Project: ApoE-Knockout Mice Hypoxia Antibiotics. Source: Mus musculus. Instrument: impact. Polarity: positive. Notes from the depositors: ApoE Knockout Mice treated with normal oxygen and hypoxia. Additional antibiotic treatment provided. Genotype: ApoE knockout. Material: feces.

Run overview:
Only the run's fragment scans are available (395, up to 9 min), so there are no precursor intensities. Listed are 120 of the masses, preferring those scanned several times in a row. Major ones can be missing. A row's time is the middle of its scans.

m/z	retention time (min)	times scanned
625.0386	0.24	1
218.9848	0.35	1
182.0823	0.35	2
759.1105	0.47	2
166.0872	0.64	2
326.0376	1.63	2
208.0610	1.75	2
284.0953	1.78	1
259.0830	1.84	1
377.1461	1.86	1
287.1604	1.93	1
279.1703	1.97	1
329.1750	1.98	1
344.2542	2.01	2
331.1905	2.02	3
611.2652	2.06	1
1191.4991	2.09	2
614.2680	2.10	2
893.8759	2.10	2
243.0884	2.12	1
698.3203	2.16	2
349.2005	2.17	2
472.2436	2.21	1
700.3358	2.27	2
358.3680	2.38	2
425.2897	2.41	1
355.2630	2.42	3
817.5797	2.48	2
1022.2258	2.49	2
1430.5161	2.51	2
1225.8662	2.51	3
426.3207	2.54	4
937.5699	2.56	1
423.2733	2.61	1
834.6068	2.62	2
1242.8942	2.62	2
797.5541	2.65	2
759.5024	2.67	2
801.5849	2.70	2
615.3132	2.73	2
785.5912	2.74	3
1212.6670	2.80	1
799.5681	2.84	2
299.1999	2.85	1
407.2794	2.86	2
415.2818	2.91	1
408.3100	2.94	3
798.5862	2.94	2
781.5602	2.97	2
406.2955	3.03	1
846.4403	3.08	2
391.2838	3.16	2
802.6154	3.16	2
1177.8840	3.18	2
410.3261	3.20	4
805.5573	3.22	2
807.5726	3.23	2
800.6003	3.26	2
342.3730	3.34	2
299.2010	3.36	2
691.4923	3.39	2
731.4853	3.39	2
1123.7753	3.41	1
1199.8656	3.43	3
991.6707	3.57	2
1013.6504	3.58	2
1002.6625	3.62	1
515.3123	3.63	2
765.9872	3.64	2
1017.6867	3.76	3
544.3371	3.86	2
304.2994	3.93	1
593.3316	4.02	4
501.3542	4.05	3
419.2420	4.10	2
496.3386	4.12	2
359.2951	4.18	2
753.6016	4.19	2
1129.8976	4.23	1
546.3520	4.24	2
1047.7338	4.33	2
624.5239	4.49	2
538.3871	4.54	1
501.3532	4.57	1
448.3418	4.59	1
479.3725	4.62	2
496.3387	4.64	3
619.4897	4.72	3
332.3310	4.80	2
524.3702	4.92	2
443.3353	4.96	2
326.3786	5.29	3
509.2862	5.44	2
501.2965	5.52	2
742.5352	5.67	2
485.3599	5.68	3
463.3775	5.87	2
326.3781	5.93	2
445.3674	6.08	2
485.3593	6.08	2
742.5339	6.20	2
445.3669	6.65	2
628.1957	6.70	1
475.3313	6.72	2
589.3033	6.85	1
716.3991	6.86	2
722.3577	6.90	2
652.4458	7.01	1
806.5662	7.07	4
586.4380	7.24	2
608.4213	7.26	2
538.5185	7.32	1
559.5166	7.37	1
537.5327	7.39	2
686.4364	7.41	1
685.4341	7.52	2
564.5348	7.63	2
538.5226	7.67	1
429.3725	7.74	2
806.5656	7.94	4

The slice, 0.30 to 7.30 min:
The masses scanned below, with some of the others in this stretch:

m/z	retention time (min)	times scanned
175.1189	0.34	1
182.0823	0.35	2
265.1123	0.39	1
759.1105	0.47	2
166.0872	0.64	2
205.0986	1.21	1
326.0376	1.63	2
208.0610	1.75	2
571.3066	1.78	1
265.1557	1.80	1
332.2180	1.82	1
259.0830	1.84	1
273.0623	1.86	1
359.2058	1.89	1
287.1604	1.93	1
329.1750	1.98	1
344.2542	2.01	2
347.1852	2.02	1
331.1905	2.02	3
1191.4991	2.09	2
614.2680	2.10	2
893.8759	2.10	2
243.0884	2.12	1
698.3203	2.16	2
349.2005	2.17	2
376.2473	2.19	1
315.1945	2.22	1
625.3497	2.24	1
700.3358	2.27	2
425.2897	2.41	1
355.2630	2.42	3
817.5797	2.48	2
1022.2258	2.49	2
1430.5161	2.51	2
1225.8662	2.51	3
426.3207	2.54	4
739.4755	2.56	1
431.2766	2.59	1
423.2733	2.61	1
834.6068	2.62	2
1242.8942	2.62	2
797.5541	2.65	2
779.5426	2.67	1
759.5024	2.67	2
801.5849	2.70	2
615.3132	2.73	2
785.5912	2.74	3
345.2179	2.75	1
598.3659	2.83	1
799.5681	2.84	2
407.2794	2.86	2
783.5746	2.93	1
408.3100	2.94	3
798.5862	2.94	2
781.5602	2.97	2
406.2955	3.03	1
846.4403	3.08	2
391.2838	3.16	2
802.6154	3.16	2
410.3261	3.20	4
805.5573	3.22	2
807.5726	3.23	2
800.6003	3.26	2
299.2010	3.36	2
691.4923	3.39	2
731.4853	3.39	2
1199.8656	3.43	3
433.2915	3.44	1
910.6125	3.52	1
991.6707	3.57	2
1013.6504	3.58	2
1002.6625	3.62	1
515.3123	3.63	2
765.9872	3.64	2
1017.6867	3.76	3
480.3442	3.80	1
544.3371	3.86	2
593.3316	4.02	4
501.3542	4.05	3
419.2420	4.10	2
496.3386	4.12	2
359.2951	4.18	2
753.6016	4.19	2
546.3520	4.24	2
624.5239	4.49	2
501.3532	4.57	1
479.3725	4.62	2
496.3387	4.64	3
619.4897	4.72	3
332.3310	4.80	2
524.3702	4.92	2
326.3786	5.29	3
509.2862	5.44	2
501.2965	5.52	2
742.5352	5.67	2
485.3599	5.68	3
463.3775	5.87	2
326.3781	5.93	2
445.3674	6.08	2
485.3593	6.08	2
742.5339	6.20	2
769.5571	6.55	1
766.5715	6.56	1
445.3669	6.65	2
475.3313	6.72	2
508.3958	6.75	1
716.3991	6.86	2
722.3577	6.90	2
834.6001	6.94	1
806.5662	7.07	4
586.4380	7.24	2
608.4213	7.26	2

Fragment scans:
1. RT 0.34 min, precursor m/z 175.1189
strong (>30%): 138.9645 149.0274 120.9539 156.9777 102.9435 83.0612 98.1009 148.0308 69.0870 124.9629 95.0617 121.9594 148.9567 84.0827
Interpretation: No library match. No formula scored well. Low-mass fragments fit 83.0612 C4H7N2+.

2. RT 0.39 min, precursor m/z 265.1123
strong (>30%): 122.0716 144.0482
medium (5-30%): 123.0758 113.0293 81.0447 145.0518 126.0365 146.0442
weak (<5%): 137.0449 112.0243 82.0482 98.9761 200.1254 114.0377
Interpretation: [M]+ of C12H17N4OS. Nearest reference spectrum Thiamine, Cc1ncc(C[n+]2csc(CCO)c2C)c(=N)[nH]1; the fit is partial, so an isomer is as likely. Belongs to Diazines.
Peak assignments:
  144.0482 C6H10NOS+
  126.0365 C6H8NS+
  122.0716 C6H8N3+
  81.0447 C4H5N2+

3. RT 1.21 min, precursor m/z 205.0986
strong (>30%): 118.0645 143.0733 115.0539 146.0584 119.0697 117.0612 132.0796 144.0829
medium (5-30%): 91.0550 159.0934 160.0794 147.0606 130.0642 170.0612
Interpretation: Likely formula C11H12N2O2 ([M+H]+, ion C11H13N2O2+).

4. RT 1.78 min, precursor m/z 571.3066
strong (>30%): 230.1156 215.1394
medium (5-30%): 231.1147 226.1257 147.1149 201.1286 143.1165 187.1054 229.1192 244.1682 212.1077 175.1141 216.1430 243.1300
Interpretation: Likely formula C25H42N6O9 ([M+H]+, ion C25H43N6O9+). Class: Polypeptides. This scan alone may not settle the call.
Peak assignments:
  243.1300 C6H19N4O6+
  215.1394 C10H19N2O3+
  212.1077 C14H14NO+
  201.1286 C14H17O+
Candidates for C25H42N6O9 [M+H]+, with the chance of each:
  CCC(C)C(NC(=O)C(N)CCC(=O)O)C(=O)NC(C(=O)N1CCCC1C(=O)NC(CC(N)=O)C(=O)O)C(C)C 0.44
  not listed 0.56

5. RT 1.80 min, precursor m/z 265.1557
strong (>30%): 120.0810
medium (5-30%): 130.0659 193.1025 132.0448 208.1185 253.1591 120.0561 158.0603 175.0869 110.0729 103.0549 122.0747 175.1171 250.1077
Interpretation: Likely formula C14H20N2O3 ([M+H]+, ion C14H21N2O3+). This scan alone may not settle the call.
Peak assignments:
  175.0869 C10H11N2O+
  132.0448 C8H6NO+
  130.0659 C9H8N+
  120.0810 C8H10N+
  120.0561 C8H8O+•
  103.0549 C8H7+

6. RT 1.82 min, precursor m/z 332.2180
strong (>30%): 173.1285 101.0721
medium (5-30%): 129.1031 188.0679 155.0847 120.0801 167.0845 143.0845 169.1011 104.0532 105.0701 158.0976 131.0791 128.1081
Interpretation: Tentative composition C15H30N3O5+. This scan alone may not settle the call.
Peak assignments:
  173.1285 C8H17N2O2+
  169.1011 C13H13+
  158.0976 C11H12N+
  155.0847 C12H11+
  129.1031 C6H13N2O+
  128.1081 C7H14NO+
  120.0801 C8H10N+
  105.0701 C8H9+
  101.0721 C4H9N2O+
Candidates for C15H29N3O5 [M+H]+, with the chance of each:
  Ser-Leu-Leu, CC(C)CC(NC(=O)C(CC(C)C)NC(=O)C(N)CO)C(=O)O 0.07
  Thr-Val-Leu, CC(C)CC(NC(=O)C(NC(=O)C(N)C(C)O)C(C)C)C(=O)O 0.07
  Ser-Ile-Ile, CCC(C)C(NC(=O)C(NC(=O)C(N)CO)C(C)CC)C(=O)O 0.06
  Ser-Ile-Leu, CCC(C)C(NC(=O)C(N)CO)C(=O)NC(CC(C)C)C(=O)O 0.03
  Ser-Leu-Ile, CCC(C)C(NC(=O)C(CC(C)C)NC(=O)C(N)CO)C(=O)O 0.03
  not listed 0.74

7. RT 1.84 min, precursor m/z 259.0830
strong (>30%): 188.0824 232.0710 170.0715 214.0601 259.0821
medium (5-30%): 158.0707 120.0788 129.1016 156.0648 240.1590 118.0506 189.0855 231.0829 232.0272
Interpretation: Likely formula C12H10N4O3 ([M+H]+, ion C12H11N4O3+).
Peak assignments:
  259.0821 C12H11N4O3+ precursor
  232.0710 C11H10N3O3+
  214.0601 C11H8N3O2+
  188.0824 C10H10N3O+
  170.0715 C10H8N3+
  158.0707 C9H8N3+
Candidates for C12H10N4O3 [M+H]+, with the chance of each:
  11-hydroxylumichrome, Cc1cc2nc3[nH]c(=O)[nH]c(=O)c3nc2cc1CO 0.21
  not listed 0.79

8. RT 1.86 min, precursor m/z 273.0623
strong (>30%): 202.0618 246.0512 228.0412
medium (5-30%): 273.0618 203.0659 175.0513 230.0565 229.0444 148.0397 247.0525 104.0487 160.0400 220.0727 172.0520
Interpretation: Likely formula C12H8N4O4 ([M+H]+, ion C12H9N4O4+). Class: Pteridines and derivatives.
Peak assignments:
  273.0618 C12H9N4O4+ precursor
  246.0512 C11H8N3O4+
  230.0565 C11H8N3O3+
  228.0412 C11H6N3O3+
  202.0618 C10H8N3O2+
  175.0513 C9H7N2O2+
  160.0400 C9H6NO2+
  148.0397 C8H6NO2+
  104.0487 C7H6N+
Candidates for C12H8N4O4 [M+H]+, with the chance of each:
  10-methyl-2,4-dioxobenzo[g]pteridine-7-carboxylic acid, Cn1c2nc(=O)[nH]c(=O)c-2nc2cc(C(=O)O)ccc21 0.25
  7-methyl-2,4-dioxo-1H-benzo[g]pteridine-8-carboxylic acid, Cc1cc2nc3c(=O)[nH]c(=O)[nH]c3nc2cc1C(=O)O 0.18
  8-methyl-2,4-dioxo-1H-benzo[g]pteridine-7-carboxylic acid, Cc1cc2nc3[nH]c(=O)[nH]c(=O)c3nc2cc1C(=O)O 0.11
  4-(2,6-dioxo-3,5-dihydropurin-8-yl)benzoic acid, O=C1NC(=O)C2N=C(c3ccc(C(=O)O)cc3)N=C2N1 0.05
  not listed 0.41

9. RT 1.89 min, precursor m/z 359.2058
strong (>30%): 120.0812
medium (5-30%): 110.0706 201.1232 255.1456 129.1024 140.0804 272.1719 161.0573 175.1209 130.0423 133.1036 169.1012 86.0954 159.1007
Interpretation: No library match. No formula scored well. Low-mass fragments fit 169.1012 C13H13+, 120.0812 C8H10N+. Commonly read as 120.0812 (phenylalanine immonium), though other structures fit.

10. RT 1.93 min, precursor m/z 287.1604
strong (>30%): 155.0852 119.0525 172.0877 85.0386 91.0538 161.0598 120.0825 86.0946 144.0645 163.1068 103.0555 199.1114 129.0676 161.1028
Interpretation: Tentative composition C13H23N2O5+. The call may need more than this one scan.

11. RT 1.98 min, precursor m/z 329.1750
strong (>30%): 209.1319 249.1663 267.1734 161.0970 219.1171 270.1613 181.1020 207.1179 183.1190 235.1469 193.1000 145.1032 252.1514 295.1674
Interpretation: Ion formula C20H25O4+; adduct and structure open. This scan alone may not settle the call.
Peak assignments:
  270.1613 C18H22O2+•
  267.1734 C19H23O+
  252.1514 C18H20O+•
  219.1171 C17H15+
  209.1319 C16H17+
  207.1179 C16H15+
  181.1020 C14H13+
  161.0970 C11H13O+

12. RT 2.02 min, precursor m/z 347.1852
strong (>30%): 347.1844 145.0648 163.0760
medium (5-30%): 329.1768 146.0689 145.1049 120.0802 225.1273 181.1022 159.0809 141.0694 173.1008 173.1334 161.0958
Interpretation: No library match. No formula scored well. Losses from the precursor: H2O to 329.1768. Low-mass fragments fit 173.1334 C13H17+, 141.0694 C11H9+, 120.0802 C8H10N+. Commonly read as 120.0802 (phenylalanine immonium), though other structures fit.

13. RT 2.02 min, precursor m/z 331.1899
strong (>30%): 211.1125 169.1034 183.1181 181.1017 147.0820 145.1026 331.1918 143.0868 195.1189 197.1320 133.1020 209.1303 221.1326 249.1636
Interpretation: Ion formula C20H27O4+; adduct and structure open.
Peak assignments:
  331.1918 C20H27O4+ precursor
  249.1636 C19H21+
  221.1326 C17H17+
  211.1125 C15H15O+
  197.1320 C15H17+
  183.1181 C14H15+
  181.1017 C14H13+
  133.1020 C10H13+

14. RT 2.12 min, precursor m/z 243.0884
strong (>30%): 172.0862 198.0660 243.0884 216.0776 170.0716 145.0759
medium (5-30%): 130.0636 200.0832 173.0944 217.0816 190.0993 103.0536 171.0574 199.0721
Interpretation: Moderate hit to lumichrome, Cc1cc2nc3[nH]c(=O)[nH]c(=O)c3nc2cc1C; C12H10N4O2 as [M+H]+. The formula is firmer than the structure. (Organoheterocyclic compounds / Pteridines and derivatives).
Peak assignments:
  243.0884 C12H11N4O2+ precursor
  216.0776 C11H10N3O2+
  200.0832 C11H10N3O+
  198.0660 C11H8N3O+
  173.0944 C10H11N3+•
  172.0862 C10H10N3+
  170.0716 C10H8N3+
  145.0759 C9H9N2+
  103.0536 C8H7+

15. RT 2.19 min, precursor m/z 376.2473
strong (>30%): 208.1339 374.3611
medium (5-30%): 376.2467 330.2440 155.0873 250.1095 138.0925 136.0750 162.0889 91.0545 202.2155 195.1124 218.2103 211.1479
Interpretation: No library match. No formula scored well. Losses from the precursor: CH2O2 to 330.2440. Low-mass fragments fit 138.0925 C8H12NO+, 91.0545 C7H7+.

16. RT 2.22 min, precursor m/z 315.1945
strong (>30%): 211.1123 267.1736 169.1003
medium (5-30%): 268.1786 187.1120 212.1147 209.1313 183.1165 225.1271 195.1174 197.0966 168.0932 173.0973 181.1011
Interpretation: Ion formula C20H27O3+; adduct and structure open.
Peak assignments:
  267.1736 C19H23O+
  225.1271 C16H17O+
  211.1123 C15H15O+
  197.0966 C14H13O+
  195.1174 C15H15+
  187.1120 C13H15O+
  183.1165 C14H15+
  181.1011 C14H13+
  173.0973 C12H13O+
  168.0932 C13H12+•

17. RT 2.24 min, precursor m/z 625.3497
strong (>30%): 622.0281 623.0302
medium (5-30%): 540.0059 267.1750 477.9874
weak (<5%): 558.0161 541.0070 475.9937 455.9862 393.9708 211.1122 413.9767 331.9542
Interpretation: Tentative composition C40H49O6+. This scan alone may not settle the call. Some main peaks are unassigned, so the spectrum may be mixed.

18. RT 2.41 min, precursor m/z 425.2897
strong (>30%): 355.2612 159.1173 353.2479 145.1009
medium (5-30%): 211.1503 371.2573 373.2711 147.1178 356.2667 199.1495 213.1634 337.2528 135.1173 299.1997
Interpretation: Likely formula C24H40O6 ([M+H]+, ion C24H41O6+). Class: Steroids and steroid derivatives.
Peak assignments:
  371.2573 C24H35O3+
  353.2479 C24H33O2+
  213.1634 C16H21+
  199.1495 C15H19+
  159.1173 C12H15+
  147.1178 C11H15+
  145.1009 C11H13+
  135.1173 C10H15+

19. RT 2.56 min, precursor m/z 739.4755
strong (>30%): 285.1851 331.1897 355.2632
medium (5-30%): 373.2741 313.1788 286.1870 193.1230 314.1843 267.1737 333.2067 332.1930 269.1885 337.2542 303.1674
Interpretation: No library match. No formula scored well.

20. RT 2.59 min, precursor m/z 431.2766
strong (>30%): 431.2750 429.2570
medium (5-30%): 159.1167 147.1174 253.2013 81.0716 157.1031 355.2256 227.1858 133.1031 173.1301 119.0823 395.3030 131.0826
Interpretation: Tentative composition C24H40NaO5+. This scan alone may not settle the call.

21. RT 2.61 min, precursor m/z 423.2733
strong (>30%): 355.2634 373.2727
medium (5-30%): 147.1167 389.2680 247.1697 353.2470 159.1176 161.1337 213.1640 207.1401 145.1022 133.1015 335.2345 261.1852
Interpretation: Ion formula C24H39O6+; adduct and structure open.

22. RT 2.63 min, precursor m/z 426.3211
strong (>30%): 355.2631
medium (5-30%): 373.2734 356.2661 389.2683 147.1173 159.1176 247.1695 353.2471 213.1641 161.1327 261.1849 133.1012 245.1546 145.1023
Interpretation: C24H40O5, [M+NH4]+: cholic acid or an isomer (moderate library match). CC(CCC(=O)O)C1CCC2C3C(O)CC4CC(O)CCC4(C)C3CC(O)C12C. Compound class: Lipids and lipid-like molecules / Steroids and steroid derivatives.
Peak assignments:
  373.2734 C24H37O3+
  355.2631 C24H35O2+
  213.1641 C16H21+
  161.1327 C12H17+
  159.1176 C12H15+
  147.1173 C11H15+
  145.1023 C11H13+
  133.1012 C10H13+

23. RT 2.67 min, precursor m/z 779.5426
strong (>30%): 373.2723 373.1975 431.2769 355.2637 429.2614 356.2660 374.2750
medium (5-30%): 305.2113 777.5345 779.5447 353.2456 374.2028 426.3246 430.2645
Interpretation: Tentative composition C46H76NaO8+.
Peak assignments:
  779.5447 C46H76NaO8+ precursor
  431.2769 C24H40NaO5+
  355.2637 C24H35O2+
  353.2456 C22H34NaO2+
  305.2113 C19H29O3+

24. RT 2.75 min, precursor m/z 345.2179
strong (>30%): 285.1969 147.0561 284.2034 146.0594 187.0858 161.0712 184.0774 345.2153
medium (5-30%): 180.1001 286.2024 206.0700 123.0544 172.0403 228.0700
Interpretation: Likely formula C20H28N2O3 ([M+H]+, ion C20H29N2O3+). This scan alone may not settle the call.
Peak assignments:
  345.2153 C20H29N2O3+ precursor
  285.1969 C18H25N2O+
  206.0700 C10H10N2O3+•
  187.0858 C11H11N2O+
  172.0403 C10H6NO2+
  161.0712 C9H9N2O+
  147.0561 C8H7N2O+
  146.0594 C9H8NO+

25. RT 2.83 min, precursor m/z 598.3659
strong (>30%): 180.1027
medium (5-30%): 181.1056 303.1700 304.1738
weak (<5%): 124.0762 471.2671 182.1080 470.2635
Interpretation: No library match. Candidate ion formulas, none certain: C28H53N3NaO9+ 0.12.

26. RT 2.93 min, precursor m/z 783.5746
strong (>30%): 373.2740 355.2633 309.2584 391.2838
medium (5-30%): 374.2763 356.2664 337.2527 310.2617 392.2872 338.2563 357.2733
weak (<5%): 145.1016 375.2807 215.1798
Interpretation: Tentatively CC(CCC(=O)O)C1CCC2C3C(O)CC4CC(OC(=O)CCC(C)C5CCC6C7C(O)CC8CC(O)CCC8(C)C7CC(O)C56C)CCC4(C)C3CCC12C or a related isomer (C48H78O8, [M+H]+). This scan alone may not settle the call.
Peak assignments:
  391.2838 C24H39O4+
  373.2740 C24H37O3+
  355.2633 C24H35O2+
  337.2527 C24H33O+
  309.2584 C23H33+
  145.1016 C11H13+
Candidates for C48H78O8 [M+H]+, with the chance of each:
  CC(CCC(=O)O)C1CCC2C3C(O)CC4CC(OC(=O)CCC(C)C5CCC6C7C(O)CC8CC(O)CCC8(C)C7CC(O)C56C)CCC4(C)C3CCC12C 0.27
  CC(CCC(=O)OC1CCC2(C)C(C1)CC(O)C1C2CC(O)C2(C)C(C(C)CCC(=O)O)CCC12)C1CCC2C3CCC4CC(O)CCC4(C)C3CC(O)C12C 0.07
  CC(CCC(=O)OC1CCC2(C)C(C1)CC(O)C1C2CC(O)C2(C)C(C(C)CCC(=O)O)CCC12)C1CCC2C3C(O)CC4CC(O)CCC4(C)C3CCC12C 0.05
  not listed 0.61

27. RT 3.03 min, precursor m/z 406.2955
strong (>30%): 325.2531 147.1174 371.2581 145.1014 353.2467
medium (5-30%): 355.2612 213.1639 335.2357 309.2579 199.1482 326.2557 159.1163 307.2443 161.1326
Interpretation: Likely formula C24H36O4 ([M+NH4]+, ion C24H40NO4+). Class: Steroids and steroid derivatives.
Peak assignments:
  371.2581 C24H35O3+
  353.2467 C24H33O2+
  335.2357 C24H31O+
  325.2531 C23H33O+
  309.2579 C23H33+
  307.2443 C23H31+
  213.1639 C16H21+
  199.1482 C15H19+
  161.1326 C12H17+
  159.1163 C12H15+
  147.1174 C11H15+
  145.1014 C11H13+
Candidates, with the chance of each:
  3,12-Diketocholanic acid, CC(CCC(=O)O)C1CCC2C3CCC4CC(=O)CCC4(C)C3CC(=O)C12C as [M+NH4]+ 0.49
  CC(CCC(N)=O)C1CCC2C3C(O)CC4CC(O)CCC4(C)C3CC(=O)C12C as [M+H]+ 0.04
  7,12-Dioxo-5beta-cholan-24-oic acid, CC(CCC(=O)O)C1CCC2C3C(=O)CC4CCCCC4(C)C3CC(=O)C12C as [M+NH4]+ 0.03
  not listed 0.44

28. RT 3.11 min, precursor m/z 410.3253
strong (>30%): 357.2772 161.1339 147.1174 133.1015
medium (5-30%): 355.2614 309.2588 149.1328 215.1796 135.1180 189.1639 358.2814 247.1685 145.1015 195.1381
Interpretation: [M+NH4]+ of C24H40O4; probably Deoxycholic acid, CC(CCC(=O)O)C1CCC2C3CCC4CC(O)CCC4(C)C3CC(O)C12C or a near isomer. Class: Steroids and steroid derivatives.
Peak assignments:
  357.2772 C24H37O2+
  309.2588 C23H33+
  215.1796 C16H23+
  195.1381 C12H19O2+
  189.1639 C14H21+
  149.1328 C11H17+
  147.1174 C11H15+
  145.1015 C11H13+
  135.1180 C10H15+
  133.1015 C10H13+
Candidates for C24H40O4 [M+NH4]+, with the chance of each:
  Deoxycholic acid, CC(CCC(=O)O)C1CCC2C3CCC4CC(O)CCC4(C)C3CC(O)C12C 0.38
  Hyodeoxycholic acid, CC(CCC(=O)O)C1CCC2C3CC(O)C4CC(O)CCC4(C)C3CCC12C 0.08
  ChenoDeoxyCholic acid, CC(CCC(=O)O)C1CCC2C3C(O)CC4CC(O)CCC4(C)C3CCC12C 0.08
  CC(CCC(=O)O)C1CCC2C3CCC4CC(O)CCC4(C)C3C(O)CC12C 0.04
  11beta,12beta-Dihydroxy-5beta-cholan-24-oic Acid, CC(CCC(=O)O)C1CCC2C3CCC4CCCCC4(C)C3C(O)C(O)C12C 0.04
  not listed 0.38

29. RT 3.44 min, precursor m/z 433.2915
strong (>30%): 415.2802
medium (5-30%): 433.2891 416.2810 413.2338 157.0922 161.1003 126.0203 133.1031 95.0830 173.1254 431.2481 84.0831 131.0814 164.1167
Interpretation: Tentative composition C24H42NaO5+.
Peak assignments:
  433.2891 C24H42NaO5+ precursor
  415.2802 C24H40NaO4+

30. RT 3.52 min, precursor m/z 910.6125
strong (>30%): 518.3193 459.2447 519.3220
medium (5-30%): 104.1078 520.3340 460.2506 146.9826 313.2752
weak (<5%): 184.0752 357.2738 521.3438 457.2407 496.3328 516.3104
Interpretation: Tentative composition C48H90NNaO11P+. Another ion of the same compound would help confirm this.
Peak assignments:
  521.3438 C28H50NaO7+
  518.3193 C24H50NNaO7P+
  516.3104 C26H47NO7P+
  313.2752 C19H37O3+
  184.0752 C12H10NO+
  146.9826 C2H5NaO4P+
  104.1078 C5H14NO+

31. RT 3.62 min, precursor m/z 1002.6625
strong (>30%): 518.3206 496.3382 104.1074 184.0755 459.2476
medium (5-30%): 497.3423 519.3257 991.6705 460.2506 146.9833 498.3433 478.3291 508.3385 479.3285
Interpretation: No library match. No formula scored well. Low-mass fragments fit 104.1074 C5H14NO+. Commonly read as 104.1074 (choline), though other structures fit.

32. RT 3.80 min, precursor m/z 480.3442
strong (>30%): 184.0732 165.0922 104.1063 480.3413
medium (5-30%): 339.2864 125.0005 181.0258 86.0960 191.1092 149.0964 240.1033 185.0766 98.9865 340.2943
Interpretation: Likely formula C24H50NO6P ([M+H]+, ion C24H51NO6P+). Class: Glycerophospholipids.
Peak assignments:
  480.3413 C24H51NO6P+ precursor
  184.0732 C5H15NO4P+
  181.0258 C5H10O5P+
  165.0922 C10H13O2+
  149.0964 C10H13O+
  125.0005 C2H6O4P+
  104.1063 C5H14NO+
  86.0960 C5H12N+

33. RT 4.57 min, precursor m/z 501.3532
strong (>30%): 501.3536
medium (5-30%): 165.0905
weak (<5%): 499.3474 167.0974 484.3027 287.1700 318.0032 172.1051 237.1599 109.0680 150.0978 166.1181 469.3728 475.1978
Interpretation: Ion formula C29H50NaO5+; adduct and structure open. Another ion of the same compound would help confirm this.

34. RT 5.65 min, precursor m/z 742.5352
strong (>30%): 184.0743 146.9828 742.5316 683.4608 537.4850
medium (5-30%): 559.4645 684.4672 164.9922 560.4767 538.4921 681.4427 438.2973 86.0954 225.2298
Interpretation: Tentative composition C39H78NNaO8P+. Class: Glycerophospholipids.
Peak assignments:
  742.5316 C39H78NNaO8P+ precursor
  683.4608 C36H69NaO8P+
  438.2973 C21H45NO6P+
  164.9922 C2H7NaO5P+
  146.9828 C2H5NaO4P+

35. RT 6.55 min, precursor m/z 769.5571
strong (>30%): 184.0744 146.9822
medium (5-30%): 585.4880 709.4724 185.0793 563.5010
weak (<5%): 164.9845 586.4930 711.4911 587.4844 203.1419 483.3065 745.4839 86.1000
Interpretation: Tentative composition C43H79NO8P+.

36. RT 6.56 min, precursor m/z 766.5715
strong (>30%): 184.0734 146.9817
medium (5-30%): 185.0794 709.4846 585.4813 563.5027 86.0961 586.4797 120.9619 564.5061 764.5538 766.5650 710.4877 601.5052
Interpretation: Tentative composition C44H81NO7P+. Class: Glycerophospholipids.
Peak assignments:
  563.5027 C36H67O4+
  184.0734 C5H15NO4P+
  86.0961 C5H12N+

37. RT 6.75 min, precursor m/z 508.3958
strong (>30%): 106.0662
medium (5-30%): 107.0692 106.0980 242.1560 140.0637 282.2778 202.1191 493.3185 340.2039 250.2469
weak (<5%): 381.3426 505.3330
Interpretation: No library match. No formula scored well. Low-mass fragments fit 106.0980 C3H12N3O+, 106.0662 C7H8N+.

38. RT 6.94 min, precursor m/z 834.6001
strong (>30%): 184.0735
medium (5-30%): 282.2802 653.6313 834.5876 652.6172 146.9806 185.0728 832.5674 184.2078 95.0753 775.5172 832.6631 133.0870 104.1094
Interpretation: Likely formula C48H84NO8P ([M+H]+, ion C48H85NO8P+). Class: Glycerophospholipids.
Peak assignments:
  282.2802 C18H36NO+
  184.0735 C5H15NO4P+

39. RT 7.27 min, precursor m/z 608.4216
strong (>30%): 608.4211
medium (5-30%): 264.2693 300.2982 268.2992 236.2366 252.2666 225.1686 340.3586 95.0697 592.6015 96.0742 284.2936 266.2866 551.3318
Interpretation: Tentative composition C36H60NNaO3P+. Another ion of the same compound would help confirm this.

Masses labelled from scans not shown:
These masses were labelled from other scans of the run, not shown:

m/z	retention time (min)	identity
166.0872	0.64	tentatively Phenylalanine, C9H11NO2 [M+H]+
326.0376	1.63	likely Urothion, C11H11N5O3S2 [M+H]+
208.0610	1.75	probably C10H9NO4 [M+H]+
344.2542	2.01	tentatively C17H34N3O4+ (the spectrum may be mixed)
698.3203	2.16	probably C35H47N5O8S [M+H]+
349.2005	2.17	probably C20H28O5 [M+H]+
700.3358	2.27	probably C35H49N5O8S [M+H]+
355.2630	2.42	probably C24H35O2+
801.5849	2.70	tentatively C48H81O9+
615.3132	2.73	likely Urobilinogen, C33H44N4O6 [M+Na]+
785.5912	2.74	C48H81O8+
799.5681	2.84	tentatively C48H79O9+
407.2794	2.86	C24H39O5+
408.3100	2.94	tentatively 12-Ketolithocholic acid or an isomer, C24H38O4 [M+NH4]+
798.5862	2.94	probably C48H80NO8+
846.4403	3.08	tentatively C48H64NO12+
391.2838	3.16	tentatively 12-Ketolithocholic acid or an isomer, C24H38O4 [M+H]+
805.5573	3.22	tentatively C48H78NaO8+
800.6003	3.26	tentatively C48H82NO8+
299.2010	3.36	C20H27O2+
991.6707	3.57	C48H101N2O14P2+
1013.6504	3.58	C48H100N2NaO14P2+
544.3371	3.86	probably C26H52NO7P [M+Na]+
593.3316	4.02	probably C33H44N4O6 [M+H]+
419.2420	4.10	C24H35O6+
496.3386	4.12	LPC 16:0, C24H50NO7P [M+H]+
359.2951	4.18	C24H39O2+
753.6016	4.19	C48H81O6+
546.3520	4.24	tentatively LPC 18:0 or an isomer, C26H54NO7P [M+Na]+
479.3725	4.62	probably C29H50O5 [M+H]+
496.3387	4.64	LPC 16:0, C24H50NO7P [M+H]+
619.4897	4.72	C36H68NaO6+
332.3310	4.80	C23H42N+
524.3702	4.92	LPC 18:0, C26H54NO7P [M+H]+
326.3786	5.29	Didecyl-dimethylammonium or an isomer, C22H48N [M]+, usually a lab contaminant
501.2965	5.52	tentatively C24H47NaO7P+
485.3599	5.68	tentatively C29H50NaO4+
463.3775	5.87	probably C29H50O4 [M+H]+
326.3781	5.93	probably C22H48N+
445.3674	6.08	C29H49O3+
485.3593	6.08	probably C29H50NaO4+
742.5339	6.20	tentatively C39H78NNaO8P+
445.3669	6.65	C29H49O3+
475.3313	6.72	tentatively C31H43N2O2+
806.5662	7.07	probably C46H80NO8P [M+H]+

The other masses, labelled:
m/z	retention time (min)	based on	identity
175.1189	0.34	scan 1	unknown
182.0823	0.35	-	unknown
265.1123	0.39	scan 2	tentatively Thiamine or an isomer, C12H17N4OS [M]+
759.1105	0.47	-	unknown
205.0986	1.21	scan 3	probably C11H12N2O2 [M+H]+
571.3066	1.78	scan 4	probably C25H42N6O9 [M+H]+
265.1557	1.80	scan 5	probably C14H20N2O3 [M+H]+
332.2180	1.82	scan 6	tentatively C15H30N3O5+
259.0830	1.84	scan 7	probably C12H10N4O3 [M+H]+
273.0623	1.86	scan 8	probably C12H8N4O4 [M+H]+
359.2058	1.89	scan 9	unknown
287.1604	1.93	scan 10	tentatively C13H23N2O5+
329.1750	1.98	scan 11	probably C20H25O4+
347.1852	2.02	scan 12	unknown
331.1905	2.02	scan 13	C20H27O4+
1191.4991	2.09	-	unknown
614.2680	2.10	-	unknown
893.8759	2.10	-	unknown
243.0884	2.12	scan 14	tentatively lumichrome or an isomer, C12H10N4O2 [M+H]+
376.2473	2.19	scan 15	unknown
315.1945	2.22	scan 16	C20H27O3+
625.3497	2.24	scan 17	tentatively C40H49O6+ (the spectrum may be mixed)
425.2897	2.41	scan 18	probably C24H40O6 [M+H]+
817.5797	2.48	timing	probably [2M+H]+ of the molecule that gives 426.3207 (tentatively cholic acid or an isomer)
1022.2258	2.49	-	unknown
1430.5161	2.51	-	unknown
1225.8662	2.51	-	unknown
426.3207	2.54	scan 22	tentatively cholic acid or an isomer, C24H40O5 [M+NH4]+
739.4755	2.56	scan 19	unknown
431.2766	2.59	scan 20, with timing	probably [M+Na]+ of the molecule that gives 426.3207 (tentatively cholic acid or an isomer)
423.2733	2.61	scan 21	probably C24H39O6+
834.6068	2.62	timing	probably [2M+NH4]+ of the molecule that gives 426.3207 (tentatively cholic acid or an isomer)
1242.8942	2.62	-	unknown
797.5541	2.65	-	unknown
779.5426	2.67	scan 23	tentatively C46H76NaO8+
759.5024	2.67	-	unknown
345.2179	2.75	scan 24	probably C20H28N2O3 [M+H]+
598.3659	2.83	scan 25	unknown
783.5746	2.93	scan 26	tentatively CC(CCC(=O)O)C1CCC2C3C(O)CC4CC(OC(=O)CCC(C)C5CCC6C7C(O)CC8CC(O)CCC8(C)C7CC(O)C56C)CCC4(C)C3CCC12C or an isomer, C48H78O8 [M+H]+
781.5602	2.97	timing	probably [2M+H]+ of the molecule that gives 408.3100 (tentatively 12-Ketolithocholic acid or an isomer)
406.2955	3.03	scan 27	probably C24H36O4 [M+NH4]+
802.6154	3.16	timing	probably [2M+NH4]+ of the molecule that gives 410.3261 (likely Deoxycholic acid or an isomer)
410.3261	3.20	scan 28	likely Deoxycholic acid or an isomer, C24H40O4 [M+NH4]+
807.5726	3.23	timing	probably [2M+Na]+ of the molecule that gives 410.3261 (likely Deoxycholic acid or an isomer)
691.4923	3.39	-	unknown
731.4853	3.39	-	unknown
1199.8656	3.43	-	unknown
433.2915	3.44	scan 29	tentatively C24H42NaO5+
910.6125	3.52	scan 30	tentatively C48H90NNaO11P+
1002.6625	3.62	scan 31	unknown
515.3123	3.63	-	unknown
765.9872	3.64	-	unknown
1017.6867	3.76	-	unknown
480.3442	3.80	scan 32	probably C24H50NO6P [M+H]+
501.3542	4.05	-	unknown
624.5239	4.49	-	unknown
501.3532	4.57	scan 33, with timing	probably [M+Na]+ of the molecule that gives 479.3725 (C29H50O5)
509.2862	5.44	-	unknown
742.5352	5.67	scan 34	tentatively C39H78NNaO8P+
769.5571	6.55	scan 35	perhaps an isotope peak of C43H79NO8P+
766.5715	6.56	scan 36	tentatively C44H81NO7P+
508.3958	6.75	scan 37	unknown
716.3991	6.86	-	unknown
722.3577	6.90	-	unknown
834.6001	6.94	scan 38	probably C48H84NO8P [M+H]+
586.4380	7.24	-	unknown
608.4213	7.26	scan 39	tentatively C36H60NNaO3P+

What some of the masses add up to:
- At 2.54 min, 4 masses probably come from one molecule, tentatively cholic acid or an isomer (C24H40O5): 426.3207 [M+NH4]+, 431.2766 [M+Na]+, 817.5797 [2M+H]+ and 834.6068 [2M+NH4]+.
- At 2.94 min, 2 masses probably come from one molecule, tentatively 12-Ketolithocholic acid or an isomer (C24H38O4): 408.3100 [M+NH4]+ and 781.5602 [2M+H]+.
- At 3.20 min, 3 masses probably come from one molecule, likely Deoxycholic acid or an isomer (C24H40O4): 410.3261 [M+NH4]+, 807.5726 [2M+Na]+ and 802.6154 [2M+NH4]+.
- At 4.62 min, 2 masses probably come from one molecule, C29H50O5: 479.3725 [M+H]+ and 501.3532 [M+Na]+.